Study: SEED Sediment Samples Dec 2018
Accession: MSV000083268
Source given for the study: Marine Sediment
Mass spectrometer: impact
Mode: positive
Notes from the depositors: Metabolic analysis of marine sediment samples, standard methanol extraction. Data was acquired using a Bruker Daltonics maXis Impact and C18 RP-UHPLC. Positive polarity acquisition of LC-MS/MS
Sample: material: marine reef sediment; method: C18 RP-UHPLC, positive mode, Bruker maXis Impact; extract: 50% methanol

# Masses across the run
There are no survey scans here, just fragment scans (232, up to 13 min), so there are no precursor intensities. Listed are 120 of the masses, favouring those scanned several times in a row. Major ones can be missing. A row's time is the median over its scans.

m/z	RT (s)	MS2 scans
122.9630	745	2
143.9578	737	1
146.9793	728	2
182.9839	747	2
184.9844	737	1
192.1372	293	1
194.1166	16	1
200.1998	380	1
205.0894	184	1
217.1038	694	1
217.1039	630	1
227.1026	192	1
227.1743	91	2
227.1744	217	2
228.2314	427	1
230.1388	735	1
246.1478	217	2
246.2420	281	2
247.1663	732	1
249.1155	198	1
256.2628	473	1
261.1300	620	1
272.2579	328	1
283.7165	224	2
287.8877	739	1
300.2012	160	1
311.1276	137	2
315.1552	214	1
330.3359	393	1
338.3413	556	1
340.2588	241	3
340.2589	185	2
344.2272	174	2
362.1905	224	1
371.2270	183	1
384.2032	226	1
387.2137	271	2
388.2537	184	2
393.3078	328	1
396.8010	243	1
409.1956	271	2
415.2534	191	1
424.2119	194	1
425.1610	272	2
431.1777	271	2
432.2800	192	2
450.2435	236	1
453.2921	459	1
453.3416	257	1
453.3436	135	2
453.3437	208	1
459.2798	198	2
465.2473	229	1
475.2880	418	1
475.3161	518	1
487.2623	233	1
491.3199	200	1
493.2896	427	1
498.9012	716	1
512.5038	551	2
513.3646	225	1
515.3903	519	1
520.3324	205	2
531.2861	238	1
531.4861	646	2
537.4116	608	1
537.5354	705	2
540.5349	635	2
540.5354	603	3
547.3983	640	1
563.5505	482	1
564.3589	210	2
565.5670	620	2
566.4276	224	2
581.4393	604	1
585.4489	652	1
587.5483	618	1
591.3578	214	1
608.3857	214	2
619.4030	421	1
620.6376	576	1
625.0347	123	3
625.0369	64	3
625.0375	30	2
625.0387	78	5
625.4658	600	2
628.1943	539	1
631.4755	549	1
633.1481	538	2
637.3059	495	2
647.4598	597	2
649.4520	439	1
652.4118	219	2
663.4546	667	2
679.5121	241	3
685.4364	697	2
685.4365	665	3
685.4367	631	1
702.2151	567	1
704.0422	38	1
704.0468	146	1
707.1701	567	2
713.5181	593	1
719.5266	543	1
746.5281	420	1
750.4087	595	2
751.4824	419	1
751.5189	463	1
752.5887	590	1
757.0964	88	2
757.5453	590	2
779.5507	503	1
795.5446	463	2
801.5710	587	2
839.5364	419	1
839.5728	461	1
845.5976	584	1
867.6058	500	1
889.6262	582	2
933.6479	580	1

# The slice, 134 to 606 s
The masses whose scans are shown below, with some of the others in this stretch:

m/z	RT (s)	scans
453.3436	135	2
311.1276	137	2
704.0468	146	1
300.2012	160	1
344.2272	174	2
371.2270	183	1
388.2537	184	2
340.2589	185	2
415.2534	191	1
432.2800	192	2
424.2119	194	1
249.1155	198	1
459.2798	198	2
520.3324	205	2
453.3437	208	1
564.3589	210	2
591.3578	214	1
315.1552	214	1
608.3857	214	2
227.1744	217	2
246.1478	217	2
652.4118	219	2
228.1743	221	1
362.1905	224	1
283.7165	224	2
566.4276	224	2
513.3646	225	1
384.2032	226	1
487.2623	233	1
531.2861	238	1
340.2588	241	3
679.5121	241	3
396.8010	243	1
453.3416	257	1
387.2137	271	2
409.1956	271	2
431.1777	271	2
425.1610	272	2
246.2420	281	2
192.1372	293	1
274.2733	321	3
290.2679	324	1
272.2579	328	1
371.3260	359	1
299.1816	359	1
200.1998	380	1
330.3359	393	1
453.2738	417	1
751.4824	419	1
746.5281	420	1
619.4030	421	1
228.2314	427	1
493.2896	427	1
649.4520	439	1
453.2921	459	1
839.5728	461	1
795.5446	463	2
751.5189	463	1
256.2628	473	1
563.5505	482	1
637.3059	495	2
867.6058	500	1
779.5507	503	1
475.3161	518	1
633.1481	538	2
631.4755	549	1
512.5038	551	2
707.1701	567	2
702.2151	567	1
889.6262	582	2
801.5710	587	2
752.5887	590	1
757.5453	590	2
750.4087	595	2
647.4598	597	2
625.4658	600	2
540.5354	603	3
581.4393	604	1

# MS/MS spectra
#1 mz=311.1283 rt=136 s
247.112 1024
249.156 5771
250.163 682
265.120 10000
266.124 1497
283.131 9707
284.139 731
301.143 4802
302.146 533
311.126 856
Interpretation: Best ion formula, uncertain: C19H19O4+.
Annotated peaks:
- 311.126 precursor
- 283.131 C18H19O3+ (loss of CO)
- 265.120 C18H17O2+ (loss of CH2O2)

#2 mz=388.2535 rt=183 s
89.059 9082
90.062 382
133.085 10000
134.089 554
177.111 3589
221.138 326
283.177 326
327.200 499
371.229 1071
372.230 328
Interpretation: Likely Octaethylene glycol, OCCOCCOCCOCCOCCOCCOCCOCCO (C16H34O9, [M+NH4]+). Class: Organooxygen compounds.
Structure candidates for C16H34O9 [M+NH4]+, most likely first:
- Octaethylene glycol, OCCOCCOCCOCCOCCOCCOCCOCCO: 89%
- other: 11%
Annotated peaks:
- 327.200 C14H31O8+ (piece *OCCOCCOCCOCCOCCOCCOCCO)
- 177.111 C8H17O4+ (piece *CCOCCOCCOCCO)
- 133.085 C6H13O3+ (piece *CCOCCOCCO)
- 89.059 C4H9O2+ (piece *CCOCCO)

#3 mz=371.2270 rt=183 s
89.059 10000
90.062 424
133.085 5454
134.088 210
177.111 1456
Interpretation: Appears at about the same time as scan 2, and together they fit one molecule, C16H34O9, as [M+NH4]+ there and [M+H]+ here. Best structure, with high confidence: Octaethylene glycol, OCCOCCOCCOCCOCCOCCOCCOCCO (C16H34O9, [M+H]+).
Structure candidates for C16H34O9 [M+H]+, most likely first:
- Octaethylene glycol, OCCOCCOCCOCCOCCOCCOCCOCCO: 92%
- other: 8%
Annotated peaks:
- 177.111 C8H17O4+ (piece *CCOCCOCCOCCO)
- 133.085 C6H13O3+ (piece *CCOCCOCCO)
- 89.059 C4H9O2+ (piece *CCOCCO)

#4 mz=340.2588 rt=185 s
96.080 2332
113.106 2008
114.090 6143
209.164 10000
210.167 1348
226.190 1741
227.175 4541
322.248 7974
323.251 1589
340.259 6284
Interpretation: Likely O=C1CCCCCNC(=O)CCCCCNC(=O)CCCCCN1 (C18H33N3O3, [M+H]+).
Structure candidates for C18H33N3O3 [M+H]+, most likely first:
- O=C1CCCCCNC(=O)CCCCCNC(=O)CCCCCN1: 74%
- other: 26%
Annotated peaks:
- 340.259 precursor
- 322.248 C18H32N3O2+ (loss of H2O)
- 227.175 C12H23N2O2+ (loss of C6H11NO)
- 226.190 C12H24N3O+ (loss of C6H10O2)
- 209.164 C12H21N2O+ (loss of C6H13NO2)
- 114.090 C6H12NO+
- 113.106 C6H13N2+
- 96.080 C6H10N+

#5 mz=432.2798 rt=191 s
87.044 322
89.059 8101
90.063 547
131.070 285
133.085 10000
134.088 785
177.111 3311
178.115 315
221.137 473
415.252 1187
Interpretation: Likely Nonaethylene glycol, OCCOCCOCCOCCOCCOCCOCCOCCOCCO (C18H38O10, [M+NH4]+).
Structure candidates for C18H38O10 [M+NH4]+, most likely first:
- Nonaethylene glycol, OCCOCCOCCOCCOCCOCCOCCOCCOCCO: 88%
- other: 12%
Annotated peaks:
- 415.252 C18H39O10+ (loss of NH3)
- 221.137 C10H21O5+ (piece *CCOCCOCCOCCOCCO)
- 177.111 C8H17O4+ (piece *CCOCCOCCOCCO)
- 133.085 C6H13O3+ (piece *CCOCCOCCO)
- 89.059 C4H9O2+ (piece *CCOCCO)

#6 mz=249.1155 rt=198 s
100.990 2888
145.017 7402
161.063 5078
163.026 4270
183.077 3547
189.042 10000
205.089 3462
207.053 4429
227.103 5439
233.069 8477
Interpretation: No confident match or formula.

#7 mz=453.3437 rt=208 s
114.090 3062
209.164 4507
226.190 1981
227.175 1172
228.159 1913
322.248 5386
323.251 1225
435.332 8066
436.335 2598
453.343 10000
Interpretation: Composition C24H45N4O4+; not identified further. Class: Lactams.
Annotated peaks:
- 453.343 precursor
- 322.248 C20H34O3+•
- 228.159 C12H22NO3+
- 226.190 C12H24N3O+
- 209.164 C12H21N2O+
- 114.090 C6H12NO+

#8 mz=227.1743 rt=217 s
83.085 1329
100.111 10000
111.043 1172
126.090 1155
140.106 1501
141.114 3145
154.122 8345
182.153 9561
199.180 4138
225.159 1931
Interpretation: Tentatively 1,8-diazacyclotetradecane-2,7-dione, O=C1CCCCC(=O)NCCCCCCN1 (C12H22N2O2, [M+H]+).
Structure candidates for C12H22N2O2 [M+H]+, most likely first:
- 1,8-diazacyclotetradecane-2,7-dione, O=C1CCCCC(=O)NCCCCCCN1: 58%
- other: 42%
Annotated peaks:
- 199.180 C11H23N2O+ (loss of CO)
- 182.153 C11H20NO+ (loss of CH3NO)
- 154.122 C9H16NO+ (loss of C3H7NO)
- 140.106 C8H14NO+ (loss of C4H9NO)
- 126.090 C7H12NO+ (loss of C5H11NO)
- 111.043 C6H7O2+ (loss of C6H16N2)
- 100.111 C6H14N+ (loss of C6H9NO2)
- 83.085 C6H11+ (loss of C6H12N2O2)

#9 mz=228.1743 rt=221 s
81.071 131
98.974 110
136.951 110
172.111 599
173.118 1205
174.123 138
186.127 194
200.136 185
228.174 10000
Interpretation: Composition C16H22N+; not identified further. This scan alone may not settle the call.

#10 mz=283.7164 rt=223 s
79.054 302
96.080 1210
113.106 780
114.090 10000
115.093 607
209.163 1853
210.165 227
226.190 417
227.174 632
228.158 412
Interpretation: Unassigned.

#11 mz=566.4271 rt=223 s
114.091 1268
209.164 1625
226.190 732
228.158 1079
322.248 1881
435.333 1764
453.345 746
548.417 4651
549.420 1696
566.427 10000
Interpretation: Likely formula C30H55N5O5 ([M+H]+, ion C30H56N5O5+).
Structure candidates for C30H55N5O5 [M+H]+, most likely first:
- O=C1CCCCCNC(=O)CCCCCNC(=O)CCCCCNC(=O)CCCCCNC(=O)CCCCCN1: 45%
- other: 55%
Annotated peaks:
- 566.427 precursor
- 453.345 C29H45N2O2+
- 435.333 C29H43N2O+
- 228.158 C12H22NO3+
- 226.190 C12H24N3O+
- 209.164 C12H21N2O+
- 114.091 C6H12NO+

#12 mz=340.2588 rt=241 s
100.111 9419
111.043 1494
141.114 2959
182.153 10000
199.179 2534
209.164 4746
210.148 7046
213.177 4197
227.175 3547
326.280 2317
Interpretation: Best ion formula, uncertain: C18H34N3O3+.
Structure candidates for C18H33N3O3 [M+H]+, most likely first:
- O=C1CCCCCNC(=O)CCCCC(=O)NCCCCCCN1 (in silico): 23%
- other: 77%
Annotated peaks:
- 227.175 C12H23N2O2+ (loss of C6H11NO)
- 210.148 C12H20NO2+ (loss of C6H14N2O)
- 209.164 C12H21N2O+ (loss of C6H13NO2)
- 199.179 C11H23N2O+ (loss of C7H11NO2)
- 182.153 C11H20NO+ (loss of C7H14N2O2)
- 111.043 C6H7O2+
- 100.111 C6H14N+

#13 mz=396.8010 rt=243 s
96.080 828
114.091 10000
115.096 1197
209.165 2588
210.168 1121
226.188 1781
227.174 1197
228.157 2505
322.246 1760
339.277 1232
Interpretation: Low-mass fragments fit 114.091 C6H12NO+, 96.080 C6H10N+.

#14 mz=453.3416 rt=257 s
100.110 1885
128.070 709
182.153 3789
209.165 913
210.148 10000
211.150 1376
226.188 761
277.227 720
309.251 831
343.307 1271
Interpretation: Tentatively O=C1CCCCC(=O)NCCCCCCNC(=O)CCCCC(=O)NCCCCCCN1 (C24H44N4O4, [M+H]+). Class: Lactams.
Structure candidates for C24H44N4O4 [M+H]+, most likely first:
- O=C1CCCCC(=O)NCCCCCCNC(=O)CCCCC(=O)NCCCCCCN1: 53%
- other: 47%
Annotated peaks:
- 309.251 C18H33N2O2+ (loss of C6H12N2O2)
- 210.148 C12H20NO2+
- 182.153 C11H20NO+
- 128.070 C6H10NO2+

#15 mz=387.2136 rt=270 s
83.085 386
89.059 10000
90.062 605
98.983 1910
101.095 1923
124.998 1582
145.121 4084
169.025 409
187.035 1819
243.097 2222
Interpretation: Likely bis[2-(2-butoxyethoxy)ethyl] hydrogen phosphate, CCCCOCCOCCOP(=O)(O)OCCOCCOCCCC (C16H35O8P, [M+H]+). Class: Organic phosphoric acids and derivatives.
Structure candidates for C16H35O8P [M+H]+, most likely first:
- bis[2-(2-butoxyethoxy)ethyl] hydrogen phosphate, CCCCOCCOCCOP(=O)(O)OCCOCCOCCCC: 70%
- other: 30%
Annotated peaks:
- 243.097 C8H20O6P+ (piece *OP(=O)(O)OCCOCCOCCCC)
- 187.035 C4H12O6P+
- 169.025 C4H10O5P+
- 145.121 C8H17O2+ (piece *CCOCCOCCCC)
- 124.998 C2H6O4P+
- 101.095 C6H13O+ (piece *CCOCCCC)
- 98.983 H4O4P+
- 89.059 C4H9O2+

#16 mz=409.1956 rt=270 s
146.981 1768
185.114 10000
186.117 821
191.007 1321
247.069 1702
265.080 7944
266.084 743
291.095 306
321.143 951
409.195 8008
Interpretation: Comes out with scan 15, and together they fit one molecule, C16H35O8P, as [M+H]+ there and [M+Na]+ here. Tentatively bis[2-(2-butoxyethoxy)ethyl] hydrogen phosphate, CCCCOCCOCCOP(=O)(O)OCCOCCOCCCC (C16H35O8P, [M+Na]+).
Structure candidates for C16H35O8P [M+Na]+, most likely first:
- bis[2-(2-butoxyethoxy)ethyl] hydrogen phosphate, CCCCOCCOCCOP(=O)(O)OCCOCCOCCCC: 69%
- other: 31%
Annotated peaks:
- 409.195 precursor
- 265.080 C8H19NaO6P+ (loss of C8H16O2)
- 247.069 C8H17NaO5P+ (loss of C8H18O3)
- 191.007 C4H9NaO5P+
- 185.114 C8H18NaO3+
- 146.981 C2H5NaO4P+

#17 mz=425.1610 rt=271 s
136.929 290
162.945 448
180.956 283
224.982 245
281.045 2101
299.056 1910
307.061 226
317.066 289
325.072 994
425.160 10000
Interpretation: Reads as metal adduct ion.

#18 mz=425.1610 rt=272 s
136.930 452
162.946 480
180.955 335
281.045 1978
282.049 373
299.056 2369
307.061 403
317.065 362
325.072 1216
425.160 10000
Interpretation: Reads as metal adduct ion.

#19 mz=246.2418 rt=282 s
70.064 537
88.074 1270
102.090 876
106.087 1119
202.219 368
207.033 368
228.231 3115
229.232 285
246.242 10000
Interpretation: Best ion formula, uncertain: C14H32NO2+. This scan alone may not settle the call.
Annotated peaks:
- 246.242 precursor
- 228.231 C14H30NO+ (loss of H2O)

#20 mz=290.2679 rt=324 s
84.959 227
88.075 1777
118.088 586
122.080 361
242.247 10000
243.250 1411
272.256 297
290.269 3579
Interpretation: Likely formula C16H35NO3 ([M+H]+, ion C16H36NO3+).
Structure candidates for C16H35NO3 [M+H]+, most likely first:
- N,N-bis(2-hydroxyethyl)dodecan-1-amine oxide, CCCCCCCCCCCC[N+]([O-])(CCO)CCO: 46%
- other: 54%
Annotated peaks:
- 290.269 precursor
- 242.247 C15H32NO+ (loss of CH4O2)
- 88.075 C4H10NO+

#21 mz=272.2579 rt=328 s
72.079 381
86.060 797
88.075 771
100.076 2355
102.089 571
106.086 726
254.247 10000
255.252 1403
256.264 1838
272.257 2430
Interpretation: Likely formula C16H33NO2 ([M+H]+, ion C16H34NO2+).

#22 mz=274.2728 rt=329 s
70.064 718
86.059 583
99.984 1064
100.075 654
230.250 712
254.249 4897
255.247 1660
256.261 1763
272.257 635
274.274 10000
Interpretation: Losses from the precursor: H2O to 256.261.

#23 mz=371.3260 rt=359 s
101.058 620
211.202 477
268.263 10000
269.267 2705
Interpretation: Best ion formula, uncertain: C21H43N2O3+. This scan alone may not settle the call.

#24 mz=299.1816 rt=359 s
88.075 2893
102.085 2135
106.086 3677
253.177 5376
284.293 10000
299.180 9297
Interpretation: Low-mass fragments fit 106.086 C4H12NO2+, 88.075 C4H10NO+.

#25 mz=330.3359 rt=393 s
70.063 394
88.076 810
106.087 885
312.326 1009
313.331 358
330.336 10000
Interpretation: Composition C20H44NO2+; not identified further. This scan alone may not settle the call.

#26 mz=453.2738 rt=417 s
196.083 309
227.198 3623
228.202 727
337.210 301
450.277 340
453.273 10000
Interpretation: Best ion formula, uncertain: C27H37N2O4+. This scan alone may not settle the call.
Structure candidates for C27H36N2O4 [M+H]+, most likely first:
- Repaglinide, CCOc1cc(CC(=O)NC(CC(C)C)c2ccccc2N2CCCCC2)ccc1C(=O)O: 33%
- other: 67%
Annotated peaks:
- 453.273 precursor
- 337.210 C18H29N2O4+ (loss of C9H8)
- 227.198 C14H27O2+

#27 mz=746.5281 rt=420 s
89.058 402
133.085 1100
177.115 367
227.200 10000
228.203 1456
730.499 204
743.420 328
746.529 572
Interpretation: [M+NH4]+ of C36H72O14; probably CCCCCCCCCCCC(=O)OCCOCCOCCOCCOCCOCCOCCOCCOCCOCCOCCOCCO or a near isomer. Class: Fatty Acyls.
Annotated peaks:
- 746.529 precursor
- 227.200 C14H27O2+
- 133.085 C6H13O3+

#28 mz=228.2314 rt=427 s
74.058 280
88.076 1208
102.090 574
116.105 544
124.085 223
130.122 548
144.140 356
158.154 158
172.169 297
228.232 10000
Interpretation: Composition C14H30NO+; not identified further. This scan alone may not settle the call.

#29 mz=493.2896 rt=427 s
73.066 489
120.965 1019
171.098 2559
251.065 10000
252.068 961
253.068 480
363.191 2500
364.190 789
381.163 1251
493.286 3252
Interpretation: Likely formula C22H47O8P ([M+Na]+, ion C22H47NaO8P+).

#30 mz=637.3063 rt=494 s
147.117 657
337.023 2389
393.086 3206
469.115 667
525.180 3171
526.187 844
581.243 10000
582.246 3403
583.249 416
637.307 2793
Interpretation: Best ion formula, uncertain: C33H51O8P2+.

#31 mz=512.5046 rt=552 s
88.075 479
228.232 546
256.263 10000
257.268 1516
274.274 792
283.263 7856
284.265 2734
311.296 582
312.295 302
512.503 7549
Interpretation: Composition C32H66NO3+; not identified further. This scan alone may not settle the call.

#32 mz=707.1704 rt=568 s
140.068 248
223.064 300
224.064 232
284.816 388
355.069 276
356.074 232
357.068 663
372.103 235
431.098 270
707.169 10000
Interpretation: Reads as siloxane background ion. This scan alone may not settle the call.

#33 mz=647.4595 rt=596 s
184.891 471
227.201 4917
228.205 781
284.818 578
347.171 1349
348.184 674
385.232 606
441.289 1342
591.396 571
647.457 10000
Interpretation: Composition C42H64O3P+; not identified further. This scan alone may not settle the call.

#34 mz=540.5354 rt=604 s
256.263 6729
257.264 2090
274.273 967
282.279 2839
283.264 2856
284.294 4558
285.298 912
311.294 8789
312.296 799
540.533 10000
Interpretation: Composition C34H70NO3+; not identified further. This scan alone may not settle the call.

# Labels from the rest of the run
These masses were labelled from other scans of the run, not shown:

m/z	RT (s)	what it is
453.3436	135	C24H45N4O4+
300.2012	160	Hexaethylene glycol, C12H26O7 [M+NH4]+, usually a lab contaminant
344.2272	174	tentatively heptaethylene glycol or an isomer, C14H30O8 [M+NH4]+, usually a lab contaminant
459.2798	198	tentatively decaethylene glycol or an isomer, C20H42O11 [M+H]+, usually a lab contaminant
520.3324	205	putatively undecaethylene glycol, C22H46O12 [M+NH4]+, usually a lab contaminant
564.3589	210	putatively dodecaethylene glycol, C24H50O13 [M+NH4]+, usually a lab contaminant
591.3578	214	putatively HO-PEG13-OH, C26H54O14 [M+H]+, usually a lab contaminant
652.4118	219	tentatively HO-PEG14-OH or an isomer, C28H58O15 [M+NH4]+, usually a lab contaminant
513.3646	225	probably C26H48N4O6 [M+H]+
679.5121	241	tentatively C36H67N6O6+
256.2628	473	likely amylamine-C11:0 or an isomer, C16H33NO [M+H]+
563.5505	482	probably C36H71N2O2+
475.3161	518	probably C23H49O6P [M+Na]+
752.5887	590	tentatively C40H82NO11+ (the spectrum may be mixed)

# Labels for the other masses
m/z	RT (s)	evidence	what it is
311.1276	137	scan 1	tentatively C19H19O4+
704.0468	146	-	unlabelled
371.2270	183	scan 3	Octaethylene glycol, C16H34O9 [M+H]+, usually a lab contaminant
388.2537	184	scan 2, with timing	probably [M+NH4]+ of the molecule that gives 371.2270 (Octaethylene glycol), usually a lab contaminant
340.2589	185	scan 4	likely O=C1CCCCCNC(=O)CCCCCNC(=O)CCCCCN1, C18H33N3O3 [M+H]+, usually a lab contaminant
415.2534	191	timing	probably [M+H]+ of the molecule that gives 432.2800 (likely Nonaethylene glycol), usually a lab contaminant
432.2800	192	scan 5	likely Nonaethylene glycol, C18H38O10 [M+NH4]+, usually a lab contaminant
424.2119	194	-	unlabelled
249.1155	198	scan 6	unlabelled
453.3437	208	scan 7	C24H45N4O4+
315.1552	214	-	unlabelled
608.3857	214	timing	probably [M+NH4]+ of the molecule that gives 591.3578 (putatively HO-PEG13-OH), usually a lab contaminant
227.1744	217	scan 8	tentatively 1,8-diazacyclotetradecane-2,7-dione, C12H22N2O2 [M+H]+, usually a lab contaminant
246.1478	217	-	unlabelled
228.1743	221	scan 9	probably C16H22N+
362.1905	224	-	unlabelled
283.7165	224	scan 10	unlabelled
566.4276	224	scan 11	probably C30H55N5O5 [M+H]+
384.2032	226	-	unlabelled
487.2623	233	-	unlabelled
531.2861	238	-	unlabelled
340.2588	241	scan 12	tentatively C18H34N3O3+
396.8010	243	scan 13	unlabelled
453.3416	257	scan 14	tentatively O=C1CCCCC(=O)NCCCCCCNC(=O)CCCCC(=O)NCCCCCCN1, C24H44N4O4 [M+H]+, usually a lab contaminant
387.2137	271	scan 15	likely bis[2-(2-butoxyethoxy)ethyl] hydrogen phosphate, C16H35O8P [M+H]+, usually a lab contaminant
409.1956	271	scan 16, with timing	probably [M+Na]+ of the molecule that gives 387.2137 (C16H35O8P), usually a lab contaminant
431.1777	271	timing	probably [M+2Na-H]+ of the molecule that gives 387.2137 (C16H35O8P), usually a lab contaminant
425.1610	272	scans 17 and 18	probably a metal adduct ion
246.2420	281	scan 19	tentatively C14H32NO2+
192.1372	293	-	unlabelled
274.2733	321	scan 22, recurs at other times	unlabelled (perhaps background, or a peak's tail)
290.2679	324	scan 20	probably C16H35NO3 [M+H]+
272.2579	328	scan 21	probably C16H33NO2 [M+H]+
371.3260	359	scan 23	tentatively C21H43N2O3+
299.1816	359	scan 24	unlabelled
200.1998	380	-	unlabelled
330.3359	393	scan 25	probably C20H44NO2+
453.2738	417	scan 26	tentatively C27H37N2O4+
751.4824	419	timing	probably [M+Na]+ of the molecule that gives 746.5281 (C36H72O14), usually a lab contaminant
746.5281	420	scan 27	likely CCCCCCCCCCCC(=O)OCCOCCOCCOCCOCCOCCOCCOCCOCCOCCOCCOCCO or an isomer, C36H72O14 [M+NH4]+, usually a lab contaminant
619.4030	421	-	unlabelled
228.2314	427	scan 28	probably C14H30NO+
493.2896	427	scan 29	probably C22H47O8P [M+Na]+
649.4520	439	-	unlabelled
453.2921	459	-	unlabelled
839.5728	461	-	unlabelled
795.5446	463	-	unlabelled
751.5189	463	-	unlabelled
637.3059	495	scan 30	tentatively C33H51O8P2+
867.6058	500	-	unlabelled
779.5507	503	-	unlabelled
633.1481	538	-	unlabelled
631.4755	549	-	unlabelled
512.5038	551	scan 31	probably C32H66NO3+
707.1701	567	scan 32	probably a siloxane background ion
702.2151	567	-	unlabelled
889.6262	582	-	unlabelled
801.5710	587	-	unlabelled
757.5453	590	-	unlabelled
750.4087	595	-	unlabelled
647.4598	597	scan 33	probably C42H64O3P+
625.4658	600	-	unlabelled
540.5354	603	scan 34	probably C34H70NO3+
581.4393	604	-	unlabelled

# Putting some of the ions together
- At 183 s, 2 masses probably come from one molecule, Octaethylene glycol (C16H34O9), usually a lab contaminant: 371.2270 [M+H]+ and 388.2537 [M+NH4]+.
- At 192 s, 2 masses probably come from one molecule, likely Nonaethylene glycol (C18H38O10), usually a lab contaminant: 432.2800 [M+NH4]+ and 415.2534 [M+H]+.
- At 214 s, 2 masses probably come from one molecule, putatively HO-PEG13-OH (C26H54O14), usually a lab contaminant: 591.3578 [M+H]+ and 608.3857 [M+NH4]+.
- At 271 s, 3 masses probably come from one molecule, likely bis[2-(2-butoxyethoxy)ethyl] hydrogen phosphate (C16H35O8P), usually a lab contaminant: 387.2137 [M+H]+, 409.1956 [M+Na]+ and 431.1777 [M+2Na-H]+.
- At 420 s, 2 masses probably come from one molecule, likely CCCCCCCCCCCC(=O)OCCOCCOCCOCCOCCOCCOCCOCCOCCOCCOCCOCCO or an isomer (C36H72O14), usually a lab contaminant: 746.5281 [M+NH4]+ and 751.4824 [M+Na]+.